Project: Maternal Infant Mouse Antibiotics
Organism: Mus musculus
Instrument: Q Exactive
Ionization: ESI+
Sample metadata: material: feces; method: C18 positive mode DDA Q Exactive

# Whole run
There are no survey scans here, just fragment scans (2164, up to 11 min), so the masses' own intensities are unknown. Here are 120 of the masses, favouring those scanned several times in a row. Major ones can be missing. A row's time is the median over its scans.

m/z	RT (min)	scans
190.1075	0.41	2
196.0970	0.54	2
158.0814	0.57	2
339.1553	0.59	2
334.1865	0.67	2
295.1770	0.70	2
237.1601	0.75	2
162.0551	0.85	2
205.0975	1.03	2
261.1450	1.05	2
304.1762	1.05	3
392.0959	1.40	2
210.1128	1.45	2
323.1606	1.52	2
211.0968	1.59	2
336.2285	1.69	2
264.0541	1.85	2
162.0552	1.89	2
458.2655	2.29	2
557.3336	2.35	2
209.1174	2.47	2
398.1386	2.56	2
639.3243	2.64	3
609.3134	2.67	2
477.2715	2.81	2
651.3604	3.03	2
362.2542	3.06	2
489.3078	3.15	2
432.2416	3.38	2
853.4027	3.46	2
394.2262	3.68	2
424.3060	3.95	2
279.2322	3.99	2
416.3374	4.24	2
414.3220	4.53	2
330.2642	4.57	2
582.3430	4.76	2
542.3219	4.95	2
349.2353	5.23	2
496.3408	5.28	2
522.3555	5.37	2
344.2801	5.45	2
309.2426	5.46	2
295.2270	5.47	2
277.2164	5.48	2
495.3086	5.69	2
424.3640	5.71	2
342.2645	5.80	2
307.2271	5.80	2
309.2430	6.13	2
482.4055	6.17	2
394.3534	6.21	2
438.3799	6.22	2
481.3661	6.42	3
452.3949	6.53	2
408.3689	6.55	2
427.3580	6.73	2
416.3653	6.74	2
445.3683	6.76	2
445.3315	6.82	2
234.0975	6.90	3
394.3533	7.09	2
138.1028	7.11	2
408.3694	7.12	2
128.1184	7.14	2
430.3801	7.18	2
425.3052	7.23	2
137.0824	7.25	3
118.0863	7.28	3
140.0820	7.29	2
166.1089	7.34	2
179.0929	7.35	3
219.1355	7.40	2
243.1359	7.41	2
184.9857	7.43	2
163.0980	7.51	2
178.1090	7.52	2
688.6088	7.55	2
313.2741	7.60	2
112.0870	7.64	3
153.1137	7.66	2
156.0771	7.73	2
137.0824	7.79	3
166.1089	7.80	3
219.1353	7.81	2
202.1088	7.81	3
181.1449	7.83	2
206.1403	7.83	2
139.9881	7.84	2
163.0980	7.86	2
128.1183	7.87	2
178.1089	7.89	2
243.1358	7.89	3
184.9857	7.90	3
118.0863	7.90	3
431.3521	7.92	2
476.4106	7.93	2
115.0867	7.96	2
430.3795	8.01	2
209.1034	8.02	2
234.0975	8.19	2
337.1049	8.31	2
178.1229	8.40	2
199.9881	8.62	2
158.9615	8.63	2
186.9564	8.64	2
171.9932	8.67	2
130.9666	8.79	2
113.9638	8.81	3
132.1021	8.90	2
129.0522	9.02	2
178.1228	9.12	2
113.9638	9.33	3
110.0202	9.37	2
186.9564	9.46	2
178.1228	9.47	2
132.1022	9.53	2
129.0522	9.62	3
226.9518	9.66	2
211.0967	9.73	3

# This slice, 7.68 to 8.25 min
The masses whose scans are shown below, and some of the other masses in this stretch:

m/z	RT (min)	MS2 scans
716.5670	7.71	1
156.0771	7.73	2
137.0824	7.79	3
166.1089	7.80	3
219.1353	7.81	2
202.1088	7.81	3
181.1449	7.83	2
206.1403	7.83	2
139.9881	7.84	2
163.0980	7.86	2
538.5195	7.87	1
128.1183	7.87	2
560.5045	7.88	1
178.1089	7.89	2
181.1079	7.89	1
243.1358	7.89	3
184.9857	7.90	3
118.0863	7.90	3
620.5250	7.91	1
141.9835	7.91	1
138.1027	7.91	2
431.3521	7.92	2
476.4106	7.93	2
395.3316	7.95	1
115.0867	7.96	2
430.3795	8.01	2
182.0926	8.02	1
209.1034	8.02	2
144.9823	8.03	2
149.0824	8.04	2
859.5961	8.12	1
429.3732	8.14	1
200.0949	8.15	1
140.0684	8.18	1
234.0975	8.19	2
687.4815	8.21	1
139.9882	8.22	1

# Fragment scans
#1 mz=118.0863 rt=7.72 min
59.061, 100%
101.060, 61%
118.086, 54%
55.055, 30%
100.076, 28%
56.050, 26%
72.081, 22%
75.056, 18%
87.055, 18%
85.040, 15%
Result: Composition C5H12NO2+; not identified further.
Annotated peaks:
- 55.055 C4H7+
- 56.050 C3H6N+
- 72.081 C4H10N+
- 100.076 C5H10NO+
- 101.060 C5H9O2+
- 118.086 precursor

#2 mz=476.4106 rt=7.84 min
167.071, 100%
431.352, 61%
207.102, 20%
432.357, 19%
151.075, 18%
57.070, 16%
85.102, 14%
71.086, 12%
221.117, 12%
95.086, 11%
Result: Tentative composition C30H54NO3+. This spectrum alone may not be enough to confirm it.
Annotated peaks:
- 57.070 C4H9+
- 71.086 C5H11+
- 85.102 C6H13+
- 95.086 C7H11+
- 151.075 C9H11O2+
- 167.071 C9H11O3+
- 207.102 C12H15O3+
- 221.117 C13H17O3+
- 431.352 C28H47O3+

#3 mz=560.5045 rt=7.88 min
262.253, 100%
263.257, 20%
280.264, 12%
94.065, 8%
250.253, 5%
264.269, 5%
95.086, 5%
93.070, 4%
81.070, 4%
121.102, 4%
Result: Ion C36H66NO3+, likely [M+H]+ of C36H65NO3; structure open. Likely class: Sphingolipids.
Annotated peaks:
- 81.070 C6H9+
- 93.070 C7H9+
- 94.065 C6H8N+
- 95.086 C7H11+
- 250.253 C17H32N+
- 262.253 C18H32N+
- 264.269 C18H34N+
- 280.264 C18H34NO+

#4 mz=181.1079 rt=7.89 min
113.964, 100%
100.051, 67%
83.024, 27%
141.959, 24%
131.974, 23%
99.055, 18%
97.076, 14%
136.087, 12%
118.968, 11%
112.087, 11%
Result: Tentative composition C8H13N4O+. This spectrum alone may not be enough to confirm it.
Annotated peaks:
- 83.024 C3H3N2O+
- 97.076 C5H9N2+
- 99.055 C4H7N2O+
- 100.051 C3H6N3O+
- 112.087 C5H10N3+
- 136.087 C7H10N3+

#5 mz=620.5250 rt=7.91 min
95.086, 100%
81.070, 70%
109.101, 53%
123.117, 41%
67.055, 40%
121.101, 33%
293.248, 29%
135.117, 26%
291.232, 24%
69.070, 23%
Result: Tentative composition C38H70NO5+.
Annotated peaks:
- 67.055 C5H7+
- 69.070 C5H9+
- 81.070 C6H9+
- 95.086 C7H11+
- 109.101 C8H13+
- 123.117 C9H15+
- 135.117 C10H15+
- 291.232 C19H31O2+
- 293.248 C19H33O2+

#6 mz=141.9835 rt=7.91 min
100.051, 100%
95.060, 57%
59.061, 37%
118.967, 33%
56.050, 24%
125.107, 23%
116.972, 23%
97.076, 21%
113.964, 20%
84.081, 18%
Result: Unknown.

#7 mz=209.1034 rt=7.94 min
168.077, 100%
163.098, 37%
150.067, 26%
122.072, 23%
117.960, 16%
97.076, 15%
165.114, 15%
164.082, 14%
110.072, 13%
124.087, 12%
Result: Tentative composition C9H13N4O2+.
Annotated peaks:
- 97.076 C5H9N2+
- 110.072 C5H8N3+
- 122.072 C6H8N3+
- 124.087 C6H10N3+
- 150.067 C7H8N3O+
- 163.098 C8H11N4+
- 164.082 C8H10N3O+
- 165.114 C8H13N4+
- 168.077 C7H10N3O2+

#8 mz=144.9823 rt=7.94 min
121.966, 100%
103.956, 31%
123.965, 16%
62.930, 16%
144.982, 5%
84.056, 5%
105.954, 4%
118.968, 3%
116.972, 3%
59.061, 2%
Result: Reads as inorganic or metal-containing ion.

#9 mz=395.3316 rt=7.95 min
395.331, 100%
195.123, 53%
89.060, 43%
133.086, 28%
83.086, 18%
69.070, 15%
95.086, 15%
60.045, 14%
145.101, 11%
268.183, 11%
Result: Tentative composition C28H43O+. This ion alone may not settle the call.

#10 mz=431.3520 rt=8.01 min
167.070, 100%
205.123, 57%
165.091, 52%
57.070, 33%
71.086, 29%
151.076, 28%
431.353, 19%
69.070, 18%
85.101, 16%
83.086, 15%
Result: Ion C28H47O3+, likely [M+H]+ of C28H46O3; structure open.
Annotated peaks:
- 57.070 C4H9+
- 69.070 C5H9+
- 71.086 C5H11+
- 83.086 C6H11+
- 85.101 C6H13+
- 151.076 C9H11O2+
- 165.091 C10H13O2+
- 167.070 C9H11O3+
- 205.123 C13H17O2+
- 431.353 precursor
Candidates for C28H46O3 [M+H]+, with the chance of each:
- CC(=CCC1=C(O)C(C)=C(C)C(=O)C1=O)CCCC(C)CCCC(C)CCCC(C)C (25%)
- CC1=C(C)C2=C(CCC(C)(CCCC(C)CCCC(C)CCCC(C)C)O2)C(=O)C1=O (19%)
- 2-hexadecyl-2,7,8-trimethyl-3,4-dihydrochromene-5,6-dione, CCCCCCCCCCCCCCCCC1(C)CCC2=C(O1)C(C)=C(C)C(=O)C2=O (3%)
- none of these (53%)

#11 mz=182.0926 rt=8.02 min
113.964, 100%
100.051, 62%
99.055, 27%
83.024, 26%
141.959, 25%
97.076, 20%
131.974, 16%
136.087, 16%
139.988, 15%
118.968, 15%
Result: Tentative composition C8H12N3O2+.

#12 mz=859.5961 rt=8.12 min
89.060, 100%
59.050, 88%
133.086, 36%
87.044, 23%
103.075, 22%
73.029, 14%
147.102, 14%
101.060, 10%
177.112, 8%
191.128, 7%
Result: By mass alone: 147.102 C7H15O3+, 133.086 C6H13O3+, 103.075 C5H11O2+, 101.060 C5H9O2+, 89.060 C4H9O2+, 87.044 C4H7O2+, 73.029 C3H5O2+, 59.050 C3H7O+.

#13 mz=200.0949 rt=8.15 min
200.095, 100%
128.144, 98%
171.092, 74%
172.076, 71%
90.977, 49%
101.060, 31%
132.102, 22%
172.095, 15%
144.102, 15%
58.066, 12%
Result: By mass alone: 171.092 C11H11N2+, 58.066 C3H8N+.

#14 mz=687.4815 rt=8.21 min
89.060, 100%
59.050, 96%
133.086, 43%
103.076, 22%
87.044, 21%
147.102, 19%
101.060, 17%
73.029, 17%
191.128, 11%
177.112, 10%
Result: By mass alone: 147.102 C7H15O3+, 133.086 C6H13O3+, 103.076 C5H11O2+, 101.060 C5H9O2+, 89.060 C4H9O2+, 87.044 C4H7O2+, 73.029 C3H5O2+, 59.050 C3H7O+. Ranked ion formulas (unconfirmed): C39H68NaO8+ 0.25.

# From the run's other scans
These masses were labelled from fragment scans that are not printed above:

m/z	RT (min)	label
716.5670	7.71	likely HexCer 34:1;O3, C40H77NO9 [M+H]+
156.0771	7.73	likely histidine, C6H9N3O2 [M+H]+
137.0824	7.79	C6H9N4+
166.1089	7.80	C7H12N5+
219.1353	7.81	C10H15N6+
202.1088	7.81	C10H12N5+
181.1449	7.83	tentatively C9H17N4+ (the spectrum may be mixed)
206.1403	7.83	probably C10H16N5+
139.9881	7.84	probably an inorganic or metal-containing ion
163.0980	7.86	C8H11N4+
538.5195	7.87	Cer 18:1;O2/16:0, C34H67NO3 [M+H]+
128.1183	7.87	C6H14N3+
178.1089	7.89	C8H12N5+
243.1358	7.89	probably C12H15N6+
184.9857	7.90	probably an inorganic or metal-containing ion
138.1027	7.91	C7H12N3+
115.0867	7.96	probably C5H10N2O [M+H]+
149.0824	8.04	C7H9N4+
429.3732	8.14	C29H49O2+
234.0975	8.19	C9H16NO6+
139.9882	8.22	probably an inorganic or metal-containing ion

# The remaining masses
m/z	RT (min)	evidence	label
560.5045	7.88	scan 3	probably C36H65NO3 [M+H]+
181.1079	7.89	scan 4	tentatively C8H13N4O+
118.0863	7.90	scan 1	C5H12NO2+
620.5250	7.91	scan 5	tentatively C38H70NO5+
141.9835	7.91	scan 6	not assigned
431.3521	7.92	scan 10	probably C28H46O3 [M+H]+
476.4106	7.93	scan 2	tentatively C30H54NO3+
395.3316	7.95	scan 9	tentatively C28H43O+
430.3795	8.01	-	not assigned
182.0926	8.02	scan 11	tentatively C8H12N3O2+
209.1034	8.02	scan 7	tentatively C9H13N4O2+
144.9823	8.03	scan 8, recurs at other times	probably an inorganic or metal-containing ion (perhaps background, or a peak's tail)
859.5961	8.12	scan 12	not assigned
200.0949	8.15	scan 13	not assigned
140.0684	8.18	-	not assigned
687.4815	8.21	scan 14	not assigned